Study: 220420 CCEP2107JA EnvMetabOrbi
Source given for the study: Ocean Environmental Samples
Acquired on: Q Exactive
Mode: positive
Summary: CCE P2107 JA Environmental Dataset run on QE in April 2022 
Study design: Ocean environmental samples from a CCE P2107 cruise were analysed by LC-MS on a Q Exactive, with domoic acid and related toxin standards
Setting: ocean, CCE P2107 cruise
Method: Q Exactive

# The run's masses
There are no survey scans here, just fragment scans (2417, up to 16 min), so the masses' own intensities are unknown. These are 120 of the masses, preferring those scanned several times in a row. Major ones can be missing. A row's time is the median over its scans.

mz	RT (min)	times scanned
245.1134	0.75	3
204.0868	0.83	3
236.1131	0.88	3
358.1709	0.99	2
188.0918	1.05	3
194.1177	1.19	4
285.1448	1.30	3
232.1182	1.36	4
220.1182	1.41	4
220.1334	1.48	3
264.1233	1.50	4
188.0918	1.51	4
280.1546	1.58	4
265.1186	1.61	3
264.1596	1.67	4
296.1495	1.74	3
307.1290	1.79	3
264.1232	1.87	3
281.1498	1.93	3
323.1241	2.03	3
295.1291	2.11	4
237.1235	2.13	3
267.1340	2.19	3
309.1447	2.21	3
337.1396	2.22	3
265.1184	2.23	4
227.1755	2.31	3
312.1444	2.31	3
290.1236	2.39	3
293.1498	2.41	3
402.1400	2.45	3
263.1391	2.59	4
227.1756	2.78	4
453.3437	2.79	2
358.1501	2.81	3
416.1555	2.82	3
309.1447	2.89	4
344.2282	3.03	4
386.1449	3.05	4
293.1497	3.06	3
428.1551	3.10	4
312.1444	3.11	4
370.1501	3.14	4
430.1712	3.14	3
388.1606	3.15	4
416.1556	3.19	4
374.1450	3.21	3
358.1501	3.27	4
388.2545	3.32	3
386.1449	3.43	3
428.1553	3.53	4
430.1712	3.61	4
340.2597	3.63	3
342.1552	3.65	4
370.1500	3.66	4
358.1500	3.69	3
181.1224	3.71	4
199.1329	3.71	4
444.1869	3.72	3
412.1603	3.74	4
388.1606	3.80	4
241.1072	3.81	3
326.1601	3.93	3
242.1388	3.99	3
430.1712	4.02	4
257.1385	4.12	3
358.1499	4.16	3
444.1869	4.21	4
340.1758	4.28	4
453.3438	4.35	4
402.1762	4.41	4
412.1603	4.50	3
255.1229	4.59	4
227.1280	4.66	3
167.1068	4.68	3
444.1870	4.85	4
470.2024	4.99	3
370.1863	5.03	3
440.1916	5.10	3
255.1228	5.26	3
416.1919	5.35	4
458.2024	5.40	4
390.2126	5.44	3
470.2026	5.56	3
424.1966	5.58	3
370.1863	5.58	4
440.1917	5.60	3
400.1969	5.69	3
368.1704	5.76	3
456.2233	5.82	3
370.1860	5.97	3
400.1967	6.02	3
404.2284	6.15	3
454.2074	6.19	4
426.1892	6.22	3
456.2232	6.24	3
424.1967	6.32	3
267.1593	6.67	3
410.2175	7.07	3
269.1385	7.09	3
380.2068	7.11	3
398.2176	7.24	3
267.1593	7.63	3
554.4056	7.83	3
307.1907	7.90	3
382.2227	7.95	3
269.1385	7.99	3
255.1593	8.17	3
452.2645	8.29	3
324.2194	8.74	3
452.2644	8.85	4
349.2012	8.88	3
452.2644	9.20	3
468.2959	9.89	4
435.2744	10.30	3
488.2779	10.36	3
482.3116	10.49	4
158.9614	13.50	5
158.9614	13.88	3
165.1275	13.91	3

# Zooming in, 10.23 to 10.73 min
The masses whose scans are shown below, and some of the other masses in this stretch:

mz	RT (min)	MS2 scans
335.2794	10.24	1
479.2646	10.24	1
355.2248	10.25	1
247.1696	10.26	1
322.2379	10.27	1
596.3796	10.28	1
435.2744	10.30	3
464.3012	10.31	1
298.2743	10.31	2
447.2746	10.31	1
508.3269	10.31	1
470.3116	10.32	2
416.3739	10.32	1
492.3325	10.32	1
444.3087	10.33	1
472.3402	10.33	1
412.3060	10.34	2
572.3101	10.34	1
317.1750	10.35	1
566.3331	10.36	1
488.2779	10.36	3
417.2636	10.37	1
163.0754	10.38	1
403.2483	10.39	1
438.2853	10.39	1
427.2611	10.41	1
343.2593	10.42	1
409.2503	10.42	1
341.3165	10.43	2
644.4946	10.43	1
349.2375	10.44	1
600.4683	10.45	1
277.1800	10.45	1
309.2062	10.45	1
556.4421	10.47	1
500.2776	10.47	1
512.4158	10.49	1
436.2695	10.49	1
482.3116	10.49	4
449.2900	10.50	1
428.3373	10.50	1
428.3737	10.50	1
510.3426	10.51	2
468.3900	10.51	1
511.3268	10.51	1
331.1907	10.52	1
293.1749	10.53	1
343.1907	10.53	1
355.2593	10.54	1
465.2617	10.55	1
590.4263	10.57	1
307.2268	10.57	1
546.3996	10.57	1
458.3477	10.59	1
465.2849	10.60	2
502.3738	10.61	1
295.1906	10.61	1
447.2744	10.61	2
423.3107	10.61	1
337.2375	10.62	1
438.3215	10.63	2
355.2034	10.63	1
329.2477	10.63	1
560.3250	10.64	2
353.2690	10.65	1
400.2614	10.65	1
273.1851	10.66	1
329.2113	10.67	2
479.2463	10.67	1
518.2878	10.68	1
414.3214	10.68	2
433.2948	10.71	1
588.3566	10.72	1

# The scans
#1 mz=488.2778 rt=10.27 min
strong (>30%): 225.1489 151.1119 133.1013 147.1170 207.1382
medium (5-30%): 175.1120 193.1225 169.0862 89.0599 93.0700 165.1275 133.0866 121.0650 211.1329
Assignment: By mass alone: 169.0862 C9H13O3+, 165.1275 C11H17O+, 151.1119 C10H15O+, 147.1170 C11H15+, 121.0650 C8H9O+, 93.0700 C7H9+, 89.0599 C4H9O2+. Ranked ion formulas (unconfirmed): C24H43NO7P+, score 0.38.

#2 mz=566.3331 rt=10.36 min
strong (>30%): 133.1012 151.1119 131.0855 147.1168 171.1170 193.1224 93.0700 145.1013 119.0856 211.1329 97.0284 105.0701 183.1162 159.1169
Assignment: Ion C30H48NO9+, likely [M+NH4]+ of C30H44O9; structure open.
Assigned peaks:
  211.1329 C12H19O3+
  193.1224 C12H17O2+
  183.1162 C14H15+
  171.1170 C13H15+
  159.1169 C12H15+
  151.1119 C10H15O+
  147.1168 C11H15+
  119.0856 C9H11+
  105.0701 C8H9+
  97.0284 C5H5O2+
  93.0700 C7H9+

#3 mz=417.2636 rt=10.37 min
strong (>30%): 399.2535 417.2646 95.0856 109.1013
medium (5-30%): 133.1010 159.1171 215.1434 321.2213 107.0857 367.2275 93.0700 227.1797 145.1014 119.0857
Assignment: Ion formula C25H37O5+; adduct and structure open.
Assigned peaks:
  417.2646 precursor
  399.2535 C25H35O4+ (loss of H2O)
  367.2275 C24H31O3+
  321.2213 C23H29O+
  227.1797 C17H23+ (loss of C8H14O5)
  215.1434 C15H19O+
  159.1171 C12H15+
  119.0857 C9H11+
  109.1013 C8H13+
  107.0857 C8H11+
  95.0856 C7H11+
  93.0700 C7H9+

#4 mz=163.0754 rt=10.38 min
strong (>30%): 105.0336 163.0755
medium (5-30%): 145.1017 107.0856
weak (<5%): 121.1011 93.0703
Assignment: Ion formula C10H11O2+; adduct and structure open.
Assigned peaks:
  163.0755 precursor
  107.0856 C8H11+ (loss of C2O2)
  105.0336 C7H5O+ (loss of C3H6O)
  93.0703 C7H9+ (loss of C3H2O2)

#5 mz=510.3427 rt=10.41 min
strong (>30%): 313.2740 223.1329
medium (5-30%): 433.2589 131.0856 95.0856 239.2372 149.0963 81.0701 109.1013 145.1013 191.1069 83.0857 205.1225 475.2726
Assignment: Ion C28H48NO7+, likely [M+NH4]+ of C28H44O7; structure open. This scan alone may not settle the call.
Assigned peaks:
  433.2589 C25H37O6+
  313.2740 C19H37O3+ (loss of C9H11NO4)
  239.2372 C16H31O+
  223.1329 C13H19O3+
  205.1225 C13H17O2+
  191.1069 C12H15O2+
  109.1013 C8H13+
  95.0856 C7H11+
  83.0857 C6H11+
  81.0701 C6H9+

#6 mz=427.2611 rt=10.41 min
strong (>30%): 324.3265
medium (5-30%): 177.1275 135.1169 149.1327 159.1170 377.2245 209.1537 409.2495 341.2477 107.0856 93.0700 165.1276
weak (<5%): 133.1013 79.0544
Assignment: By mass alone: 165.1276 C11H17O+, 159.1170 C12H15+, 149.1327 C11H17+, 135.1169 C10H15+, 107.0856 C8H11+, 93.0700 C7H9+.

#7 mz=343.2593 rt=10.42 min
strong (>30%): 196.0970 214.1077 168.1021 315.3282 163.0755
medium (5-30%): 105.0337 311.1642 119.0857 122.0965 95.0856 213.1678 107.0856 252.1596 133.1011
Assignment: Best ion formula, uncertain: C18H35N2O4+. Another ion of the same compound would help confirm this.
Assigned peaks:
  214.1077 C10H16NO4+ (loss of C8H19N)
  168.1021 C9H14NO2+ (loss of C9H21NO2)
  163.0755 C10H11O2+
  122.0965 C8H12N+
  119.0857 C9H11+
  107.0856 C8H11+
  105.0337 C7H5O+
  95.0856 C7H11+

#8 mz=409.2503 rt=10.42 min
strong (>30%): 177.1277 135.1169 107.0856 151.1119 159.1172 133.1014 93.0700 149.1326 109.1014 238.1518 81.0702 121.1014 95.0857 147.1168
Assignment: By mass alone: 159.1172 C12H15+, 151.1119 C10H15O+, 149.1326 C11H17+, 147.1168 C11H15+, 135.1169 C10H15+, 109.1014 C8H13+, 107.0856 C8H11+, 95.0857 C7H11+, 93.0700 C7H9+, 81.0702 C6H9+. Ranked ion formulas (unconfirmed): C23H38O4P+, score 0.20.

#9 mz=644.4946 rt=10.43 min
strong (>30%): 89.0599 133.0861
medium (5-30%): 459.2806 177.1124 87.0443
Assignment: Ion C32H70NO11+, likely [M+NH4]+ of C32H66O11; structure open. Likely class: Organooxygen compounds.
Assigned peaks:
  459.2806 C20H43O11+ (loss of C12H27N)
  177.1124 C8H17O4+
  89.0599 C4H9O2+
  87.0443 C4H7O2+
Candidates for C32H66O11 [M+NH4]+, with the chance of each:
  CCCCCCCCCCCCOCCOCCOCCOCCOCCOCCOCCOCCOCCOCCO, p=37%
  CC(C)CC(C)CC(CC(C)C)OCCOCCOCCOCCOCCOCCOCCOCCOCCOCCO, p=6%
  CCCCCCCCCCC(C)OCCOCCOCCOCCOCCOCCOCCOCCOCCOCCO (in silico), p=4%
  other, p=53%

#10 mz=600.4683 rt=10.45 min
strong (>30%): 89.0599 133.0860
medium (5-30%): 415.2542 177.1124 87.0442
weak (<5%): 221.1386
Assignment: [M+NH4]+ of C30H62O10; probably Polidocanol, CCCCCCCCCCCCOCCOCCOCCOCCOCCOCCOCCOCCOCCO or a near isomer.
Assigned peaks:
  415.2542 C18H39O10+ (loss of C12H27N)
  221.1386 C10H21O5+
  177.1124 C8H17O4+
  89.0599 C4H9O2+
  87.0442 C4H7O2+

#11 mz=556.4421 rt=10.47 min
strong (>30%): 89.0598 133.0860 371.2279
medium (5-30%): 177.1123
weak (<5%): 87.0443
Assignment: [M+NH4]+ of C28H58O9; probably Octaethylene glycol monododecyl ether, CCCCCCCCCCCCOCCOCCOCCOCCOCCOCCOCCOCCO or a near isomer.
Assigned peaks:
  371.2279 C16H35O9+ (loss of C12H27N)
  177.1123 C8H17O4+
  89.0598 C4H9O2+
  87.0443 C4H7O2+

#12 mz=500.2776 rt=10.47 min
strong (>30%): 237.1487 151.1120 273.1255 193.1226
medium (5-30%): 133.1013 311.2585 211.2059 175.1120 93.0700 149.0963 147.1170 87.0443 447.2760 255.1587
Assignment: Ranked ion formulas (unconfirmed): C25H43NO7P+, score 0.66. Top candidate: [M+H]+ of C25H42NO7P. If C25H43NO7P+: fragments: 311.2585 C19H35O3+, 273.1255 C13H22O4P+, 255.1587 C14H23O4+, 237.1487 C14H21O3+, 211.2059 C14H27O+, 193.1226 C12H17O2+, 175.1120 C12H15O+, 151.1120 C10H15O+, 147.1170 C11H15+, 93.0700 C7H9+, 87.0443 C4H7O2+.

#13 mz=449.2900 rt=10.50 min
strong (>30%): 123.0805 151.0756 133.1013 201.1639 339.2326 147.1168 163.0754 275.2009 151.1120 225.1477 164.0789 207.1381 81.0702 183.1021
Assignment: Ion formula C26H41O6+; adduct and structure open.
Assigned peaks:
  339.2326 C23H31O2+
  275.2009 C18H27O2+ (loss of C8H14O4)
  207.1381 C13H19O2+
  201.1639 C15H21+
  183.1021 C10H15O3+
  163.0754 C10H11O2+
  151.1120 C10H15O+
  151.0756 C9H11O2+
  147.1168 C11H15+
  123.0805 C8H11O+
  81.0702 C6H9+

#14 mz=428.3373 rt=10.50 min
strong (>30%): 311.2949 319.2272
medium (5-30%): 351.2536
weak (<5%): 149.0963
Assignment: Best ion formula, uncertain: C24H46NO5+.
Assigned peaks:
  351.2536 C21H35O4+
  311.2949 C20H39O2+ (loss of C4H7NO3)

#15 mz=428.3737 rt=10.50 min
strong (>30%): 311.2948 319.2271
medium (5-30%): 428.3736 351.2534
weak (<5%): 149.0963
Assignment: Best ion formula, uncertain: C25H50NO4+.
Assigned peaks:
  428.3736 precursor
  311.2948 C20H39O2+ (loss of C5H11NO2)

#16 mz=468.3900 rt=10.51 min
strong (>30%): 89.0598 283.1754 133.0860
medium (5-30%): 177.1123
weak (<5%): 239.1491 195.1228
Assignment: Ion C24H54NO7+, likely [M+NH4]+ of C24H50O7; structure open. Likely class: Organooxygen compounds.
Assigned peaks:
  283.1754 C12H27O7+ (loss of C12H27N)
  239.1491 C10H23O6+
  195.1228 C8H19O5+
Candidates for C24H50O7 [M+NH4]+, with the chance of each:
  Hexaethylene glycol monododecyl ether, CCCCCCCCCCCCOCCOCCOCCOCCOCCOCCO, p=35%
  CCCCCCCCCCC(C)OCCOCCOCCOCCOCCOCCO (in silico), p=5%
  other, p=60%

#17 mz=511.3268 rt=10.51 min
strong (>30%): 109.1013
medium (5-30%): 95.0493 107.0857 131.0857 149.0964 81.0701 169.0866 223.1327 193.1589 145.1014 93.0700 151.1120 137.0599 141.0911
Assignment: Ion C28H47O8+, likely [M+H]+ of C28H46O8; structure open.
Assigned peaks:
  223.1327 C13H19O3+
  193.1589 C13H21O+
  169.0866 C9H13O3+
  151.1120 C10H15O+
  141.0911 C8H13O2+
  137.0599 C8H9O2+
  109.1013 C8H13+
  107.0857 C8H11+
  95.0493 C6H7O+
  93.0700 C7H9+
  81.0701 C6H9+

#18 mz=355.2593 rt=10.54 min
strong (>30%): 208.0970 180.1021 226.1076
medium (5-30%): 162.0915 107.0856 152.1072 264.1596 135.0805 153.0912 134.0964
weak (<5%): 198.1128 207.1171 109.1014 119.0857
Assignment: Ion C19H35N2O4+, likely [M+NH4]+ of C19H31NO4; structure open.
Assigned peaks:
  226.1076 C11H16NO4+ (loss of C8H19N)
  198.1128 C10H16NO3+ (loss of C9H19NO)
  180.1021 C10H14NO2+ (loss of C9H21NO2)
  162.0915 C10H12NO+
  153.0912 C9H13O2+
  152.1072 C9H14NO+
  135.0805 C9H11O+
  134.0964 C9H12N+
  119.0857 C9H11+
  109.1014 C8H13+
  107.0856 C8H11+

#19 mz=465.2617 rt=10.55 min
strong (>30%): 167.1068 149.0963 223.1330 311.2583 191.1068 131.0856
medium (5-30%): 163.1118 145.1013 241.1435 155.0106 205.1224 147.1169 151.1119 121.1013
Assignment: Best ion formula, uncertain: C22H42O8P+. This scan alone may not settle the call.
Assigned peaks:
  311.2583 C19H35O3+ (loss of C3H7O5P)
  241.1435 C13H21O4+
  223.1330 C13H19O3+
  205.1224 C13H17O2+
  191.1068 C12H15O2+
  167.1068 C10H15O2+
  163.1118 C11H15O+
  155.0106 C3H8O5P+
  151.1119 C10H15O+
  147.1169 C11H15+

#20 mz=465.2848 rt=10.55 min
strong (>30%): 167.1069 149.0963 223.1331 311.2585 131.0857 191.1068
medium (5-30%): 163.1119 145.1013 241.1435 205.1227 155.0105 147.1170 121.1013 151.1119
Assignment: Ion formula C26H41O7+; adduct and structure open.
Assigned peaks:
  311.2585 C19H35O3+ (loss of C7H6O4)
  241.1435 C13H21O4+
  223.1331 C13H19O3+
  205.1227 C13H17O2+
  191.1068 C12H15O2+
  167.1069 C10H15O2+
  163.1119 C11H15O+
  151.1119 C10H15O+
  147.1170 C11H15+

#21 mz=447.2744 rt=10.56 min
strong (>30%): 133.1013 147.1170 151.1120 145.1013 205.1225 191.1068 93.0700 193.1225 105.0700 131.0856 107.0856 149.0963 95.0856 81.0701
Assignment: Ion C26H39O6+, likely [M+H]+ of C26H38O6; structure open.
Assigned peaks:
  205.1225 C13H17O2+
  193.1225 C12H17O2+
  191.1068 C12H15O2+
  151.1120 C10H15O+
  147.1170 C11H15+
  107.0856 C8H11+
  105.0700 C8H9+
  95.0856 C7H11+
  93.0700 C7H9+
  81.0701 C6H9+

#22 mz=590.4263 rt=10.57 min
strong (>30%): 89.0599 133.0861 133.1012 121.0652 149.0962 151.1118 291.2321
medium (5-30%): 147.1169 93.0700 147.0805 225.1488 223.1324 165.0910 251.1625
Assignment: Ion C31H60NO9+, likely [M+NH4]+ of C31H56O9; structure open.
Assigned peaks:
  291.2321 C19H31O2+
  225.1488 C13H21O3+
  223.1324 C13H19O3+
  165.0910 C10H13O2+
  151.1118 C10H15O+
  147.1169 C11H15+
  147.0805 C10H11O+
  121.0652 C8H9O+
  93.0700 C7H9+
Candidates for C31H56O9 [M+NH4]+, with the chance of each:
  CCCCCCCCCc1ccc(OCCOCCOCCOCCOCCOCCOCCOCCO)cc1, p=45%
  other, p=55%

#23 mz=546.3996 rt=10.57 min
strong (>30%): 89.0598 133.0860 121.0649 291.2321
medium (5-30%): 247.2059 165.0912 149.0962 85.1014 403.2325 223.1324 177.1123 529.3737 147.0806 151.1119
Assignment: Tentatively CCCCCCCCCc1ccc(OCCOCCOCCOCCOCCOCCOCCO)cc1 or a related isomer (C29H52O8, [M+NH4]+).
Assigned peaks:
  529.3737 C29H53O8+ (loss of NH3)
  403.2325 C20H35O8+ (loss of C9H21N)
  291.2321 C19H31O2+
  247.2059 C17H27O+
  223.1324 C13H19O3+
  165.0912 C10H13O2+
  151.1119 C10H15O+
  147.0806 C10H11O+
  121.0649 C8H9O+
  85.1014 C6H13+
Candidates for C29H52O8 [M+NH4]+, with the chance of each:
  CCCCCCCCCc1ccc(OCCOCCOCCOCCOCCOCCOCCO)cc1, p=23%
  CCCCCCC(C)(C)c1ccc(OCCOCCOCCOCCOCCOCCOCCO)cc1, p=11%
  CCCCCCCCCc1ccccc1OCCOCCOCCOCCOCCOCCOCCO, p=5%
  CCC(C)CCC(CC)c1ccc(OCCOCCOCCOCCOCCOCCOCCO)cc1, p=4%
  other, p=57%

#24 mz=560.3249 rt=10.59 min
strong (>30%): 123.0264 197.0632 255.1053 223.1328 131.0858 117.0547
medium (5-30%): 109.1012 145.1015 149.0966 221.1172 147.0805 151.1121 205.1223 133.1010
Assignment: Ion C28H50NO8S+, likely [M+NH4]+ of C28H46O8S; structure open.
Assigned peaks:
  255.1053 C13H19O3S+
  223.1328 C13H19O3+
  221.1172 C13H17O3+
  205.1223 C13H17O2+
  197.0632 C10H13O2S+
  151.1121 C10H15O+
  147.0805 C10H11O+
  123.0264 C7H7S+
  117.0547 C5H9O3+
  109.1012 C8H13+

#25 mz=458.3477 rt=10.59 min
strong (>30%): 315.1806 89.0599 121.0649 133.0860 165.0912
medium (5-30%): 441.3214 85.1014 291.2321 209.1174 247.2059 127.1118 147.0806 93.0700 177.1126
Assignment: Ion C25H48NO6+, likely [M+NH4]+ of C25H44O6; structure open.
Assigned peaks:
  441.3214 C25H45O6+ (loss of NH3)
  315.1806 C16H27O6+ (loss of C9H21N)
  247.2059 C17H27O+
  209.1174 C12H17O3+
  165.0912 C10H13O2+
  147.0806 C10H11O+
  127.1118 C8H15O+
  121.0649 C8H9O+
  93.0700 C7H9+
  85.1014 C6H13+
Candidates for C25H44O6 [M+NH4]+, with the chance of each:
  CCCCCCC(C)(C)c1ccc(OCCOCCOCCOCCOCCO)cc1, p=28%
  CCCCCCCCCc1ccc(OCCOCCOCCOCCOCCO)cc1, p=14%
  other, p=58%

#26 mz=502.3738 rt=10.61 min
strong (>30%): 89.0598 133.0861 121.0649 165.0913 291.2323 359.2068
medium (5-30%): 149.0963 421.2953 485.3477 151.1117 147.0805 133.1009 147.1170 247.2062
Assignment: Ion formula C27H52NO7+; adduct and structure open.
Assigned peaks:
  485.3477 C27H49O7+ (loss of NH3)
  421.2953 C25H41O5+
  359.2068 C18H31O7+ (loss of C9H21N)
  247.2062 C17H27O+
  165.0913 C10H13O2+
  151.1117 C10H15O+
  147.1170 C11H15+
  147.0805 C10H11O+
  121.0649 C8H9O+

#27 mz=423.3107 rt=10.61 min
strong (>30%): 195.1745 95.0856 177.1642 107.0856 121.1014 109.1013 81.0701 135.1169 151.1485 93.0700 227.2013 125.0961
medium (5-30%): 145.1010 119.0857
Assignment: Ion formula C25H43O5+; adduct and structure open.
Assigned peaks:
  227.2013 C14H27O2+ (loss of C11H16O3)
  195.1745 C13H23O+
  177.1642 C13H21+
  151.1485 C11H19+
  135.1169 C10H15+
  125.0961 C8H13O+
  119.0857 C9H11+
  109.1013 C8H13+
  107.0856 C8H11+
  95.0856 C7H11+
  93.0700 C7H9+
  81.0701 C6H9+

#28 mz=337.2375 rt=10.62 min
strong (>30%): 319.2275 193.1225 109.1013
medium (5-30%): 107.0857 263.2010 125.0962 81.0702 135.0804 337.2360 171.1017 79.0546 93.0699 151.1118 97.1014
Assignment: Ion formula C20H33O4+; adduct and structure open.
Assigned peaks:
  337.2360 precursor
  319.2275 C20H31O3+ (loss of H2O)
  263.2010 C17H27O2+ (loss of C3H6O2)
  193.1225 C12H17O2+ (loss of C8H16O2)
  171.1017 C9H15O3+ (loss of C11H18O)
  151.1118 C10H15O+ (loss of C10H18O3)
  135.0804 C9H11O+
  125.0962 C8H13O+
  109.1013 C8H13+
  107.0857 C8H11+
  97.1014 C7H13+
  93.0699 C7H9+
  81.0702 C6H9+
  79.0546 C6H7+

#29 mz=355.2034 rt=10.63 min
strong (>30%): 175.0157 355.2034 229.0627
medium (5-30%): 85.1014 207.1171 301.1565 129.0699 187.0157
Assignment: Ion C19H32O4P+, likely [M+H]+ of C19H31O4P; structure open. Likely class: Organic phosphoric acids and derivatives.
Assigned peaks:
  355.2034 precursor
  301.1565 C15H26O4P+ (loss of C4H6)
  229.0627 C10H14O4P+ (loss of C9H18)
  207.1171 C16H15+
  187.0157 C7H8O4P+ (loss of C12H24)
  175.0157 C6H8O4P+ (loss of C13H24)
  129.0699 C10H9+
  85.1014 C6H13+

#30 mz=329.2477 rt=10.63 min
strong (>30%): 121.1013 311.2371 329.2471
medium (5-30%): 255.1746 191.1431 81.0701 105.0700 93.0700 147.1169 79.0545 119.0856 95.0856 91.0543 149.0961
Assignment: Ion formula C22H33O2+; adduct and structure open.
Assigned peaks:
  329.2471 precursor
  311.2371 C22H31O+ (loss of H2O)
  255.1746 C18H23O+ (loss of C4H10O)
  191.1431 C13H19O+ (loss of C9H14O)
  147.1169 C11H15+ (loss of C11H18O2)
  119.0856 C9H11+
  105.0700 C8H9+
  95.0856 C7H11+
  93.0700 C7H9+
  91.0543 C7H7+
  81.0701 C6H9+
  79.0545 C6H7+

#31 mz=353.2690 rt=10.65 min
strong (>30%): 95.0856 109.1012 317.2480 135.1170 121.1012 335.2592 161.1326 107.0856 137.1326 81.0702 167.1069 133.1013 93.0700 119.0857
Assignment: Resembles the [M+H]+ spectrum of FA 20:2 (m/z 309.2788); the precursor differs by +CO2. (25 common, 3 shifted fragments) Formula C21H36O4, [M+H]+. Treat the relationship as a lead only.
Assigned peaks:
  335.2592 C21H35O3+ (loss of H2O)
  317.2480 C21H33O2+ (loss of 2 H2O)
  167.1069 C10H15O2+ (loss of C11H22O2)
  161.1326 C12H17+ (loss of C9H20O4)
  137.1326 C10H17+
  135.1170 C10H15+
  119.0857 C9H11+
  109.1012 C8H13+
  107.0856 C8H11+
  95.0856 C7H11+
  93.0700 C7H9+
  81.0702 C6H9+

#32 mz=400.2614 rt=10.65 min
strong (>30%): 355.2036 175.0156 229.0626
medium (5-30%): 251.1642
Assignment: Mass differences fit C2H7N to 355.2036. Ranked ion formulas (unconfirmed): C21H39NO4P+, score 0.86. If C21H39NO4P+: peaks explained: 355.2036 C19H32O4P+, 229.0626 C10H14O4P+, 175.0156 C6H8O4P+.

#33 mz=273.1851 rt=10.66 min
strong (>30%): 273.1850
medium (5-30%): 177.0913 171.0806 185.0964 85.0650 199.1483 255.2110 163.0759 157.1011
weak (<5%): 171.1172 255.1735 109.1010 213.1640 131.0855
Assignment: Ion formula C18H25O2+; adduct and structure open.
Assigned peaks:
  273.1850 precursor
  213.1640 C16H21+ (loss of C2H4O2)
  199.1483 C15H19+ (loss of C3H6O2)
  185.0964 C13H13O+ (loss of C5H12O)
  177.0913 C11H13O2+ (loss of C7H12)
  171.1172 C13H15+ (loss of C5H10O2)
  171.0806 C12H11O+ (loss of C6H14O)
  163.0759 C10H11O2+ (loss of C8H14)
  157.1011 C12H13+ (loss of C6H12O2)
  109.1010 C8H13+ (loss of C10H12O2)
  85.0650 C5H9O+ (loss of C13H16O)

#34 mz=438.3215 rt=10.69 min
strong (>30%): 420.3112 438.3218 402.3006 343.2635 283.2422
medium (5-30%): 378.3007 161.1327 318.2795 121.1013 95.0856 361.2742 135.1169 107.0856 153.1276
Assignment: Ion formula C25H44NO5+; adduct and structure open.
Assigned peaks:
  438.3218 precursor
  420.3112 C25H42NO4+ (loss of H2O)
  402.3006 C25H40NO3+ (loss of 2 H2O)
  378.3007 C23H40NO3+ (loss of C2H4O2)
  361.2742 C23H37O3+ (loss of C2H7NO2)
  343.2635 C23H35O2+
  318.2795 C21H36NO+ (loss of C4H8O4)
  161.1327 C12H17+
  153.1276 C10H17O+
  135.1169 C10H15+
  107.0856 C8H11+
  95.0856 C7H11+

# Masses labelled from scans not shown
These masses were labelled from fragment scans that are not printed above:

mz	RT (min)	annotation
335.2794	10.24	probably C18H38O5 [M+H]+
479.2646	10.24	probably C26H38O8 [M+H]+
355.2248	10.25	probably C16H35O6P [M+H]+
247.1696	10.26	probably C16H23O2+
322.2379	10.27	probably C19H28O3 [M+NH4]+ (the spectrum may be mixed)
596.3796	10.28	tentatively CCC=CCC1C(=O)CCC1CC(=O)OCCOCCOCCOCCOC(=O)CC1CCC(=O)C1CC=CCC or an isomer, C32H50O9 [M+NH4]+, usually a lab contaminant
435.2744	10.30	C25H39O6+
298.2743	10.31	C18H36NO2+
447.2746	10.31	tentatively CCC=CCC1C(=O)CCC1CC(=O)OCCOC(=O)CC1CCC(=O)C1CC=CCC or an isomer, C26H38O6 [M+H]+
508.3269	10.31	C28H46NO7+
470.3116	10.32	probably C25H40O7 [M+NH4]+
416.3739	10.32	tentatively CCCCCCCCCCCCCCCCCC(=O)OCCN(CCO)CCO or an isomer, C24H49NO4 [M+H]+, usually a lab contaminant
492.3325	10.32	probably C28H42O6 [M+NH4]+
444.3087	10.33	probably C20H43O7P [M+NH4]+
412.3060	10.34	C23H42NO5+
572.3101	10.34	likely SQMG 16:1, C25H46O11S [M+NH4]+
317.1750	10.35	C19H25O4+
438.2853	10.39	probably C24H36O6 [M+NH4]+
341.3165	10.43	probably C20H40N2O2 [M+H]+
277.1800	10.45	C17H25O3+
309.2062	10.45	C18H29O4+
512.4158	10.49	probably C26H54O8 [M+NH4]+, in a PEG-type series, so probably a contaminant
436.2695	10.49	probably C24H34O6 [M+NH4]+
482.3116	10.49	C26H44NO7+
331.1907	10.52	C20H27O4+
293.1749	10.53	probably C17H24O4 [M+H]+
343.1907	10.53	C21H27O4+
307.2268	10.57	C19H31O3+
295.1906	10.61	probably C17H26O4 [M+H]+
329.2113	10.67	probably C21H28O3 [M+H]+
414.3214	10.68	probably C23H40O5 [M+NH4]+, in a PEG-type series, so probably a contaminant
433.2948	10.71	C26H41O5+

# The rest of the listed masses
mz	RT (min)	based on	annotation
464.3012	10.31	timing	probably [M+NH4]+ of the molecule that gives 447.2746 (C26H38O6)
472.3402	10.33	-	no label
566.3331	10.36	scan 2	probably C30H44O9 [M+NH4]+
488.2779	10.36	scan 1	no label
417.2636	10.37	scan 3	C25H37O5+
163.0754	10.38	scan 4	C10H11O2+
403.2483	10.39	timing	probably [M+H-H2O]+ of the molecule that gives 438.2853 (C24H36O6)
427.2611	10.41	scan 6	no label
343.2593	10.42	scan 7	tentatively C18H35N2O4+
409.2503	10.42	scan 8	no label
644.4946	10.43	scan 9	probably C32H66O11 [M+NH4]+, in a PEG-type series, so probably a contaminant
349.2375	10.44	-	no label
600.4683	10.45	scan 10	likely Polidocanol or an isomer, C30H62O10 [M+NH4]+, usually a lab contaminant
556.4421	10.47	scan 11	likely Octaethylene glycol monododecyl ether or an isomer, C28H58O9 [M+NH4]+, usually a lab contaminant
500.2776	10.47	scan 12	no label
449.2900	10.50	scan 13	C26H41O6+
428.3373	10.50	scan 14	tentatively C24H46NO5+
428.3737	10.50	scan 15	tentatively C25H50NO4+
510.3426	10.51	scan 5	probably C28H44O7 [M+NH4]+
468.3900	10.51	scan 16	probably C24H50O7 [M+NH4]+, in a PEG-type series, so probably a contaminant
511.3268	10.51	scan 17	probably C28H46O8 [M+H]+
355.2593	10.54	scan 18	probably C19H31NO4 [M+NH4]+
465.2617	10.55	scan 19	tentatively C22H42O8P+
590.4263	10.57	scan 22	probably C31H56O9 [M+NH4]+, in a PEG-type series, so probably a contaminant
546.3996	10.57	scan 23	tentatively CCCCCCCCCc1ccc(OCCOCCOCCOCCOCCOCCOCCO)cc1 or an isomer, C29H52O8 [M+NH4]+, usually a lab contaminant
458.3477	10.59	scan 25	probably C25H44O6 [M+NH4]+, in a PEG-type series, so probably a contaminant
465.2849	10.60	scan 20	C26H41O7+
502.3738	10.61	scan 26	C27H52NO7+, in a PEG-type series, so probably a contaminant
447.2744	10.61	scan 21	probably C26H38O6 [M+H]+
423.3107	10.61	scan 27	C25H43O5+
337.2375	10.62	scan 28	C20H33O4+
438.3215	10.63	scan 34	C25H44NO5+
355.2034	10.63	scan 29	probably C19H31O4P [M+H]+
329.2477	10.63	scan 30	C22H33O2+
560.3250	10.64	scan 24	probably C28H46O8S [M+NH4]+
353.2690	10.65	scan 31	probably C21H36O4 [M+H]+
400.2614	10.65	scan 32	no label
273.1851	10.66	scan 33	C18H25O2+
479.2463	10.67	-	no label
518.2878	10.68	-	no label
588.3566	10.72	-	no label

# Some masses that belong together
- At 10.31 min, 2 masses probably come from one molecule, tentatively CCC=CCC1C(=O)CCC1CC(=O)OCCOC(=O)CC1CCC(=O)C1CC=CCC or an isomer (C26H38O6): 447.2746 [M+H]+ and 464.3012 [M+NH4]+.
- At 10.39 min, 2 masses probably come from one molecule, C24H36O6: 438.2853 [M+NH4]+ and 403.2483 [M+H-H2O]+.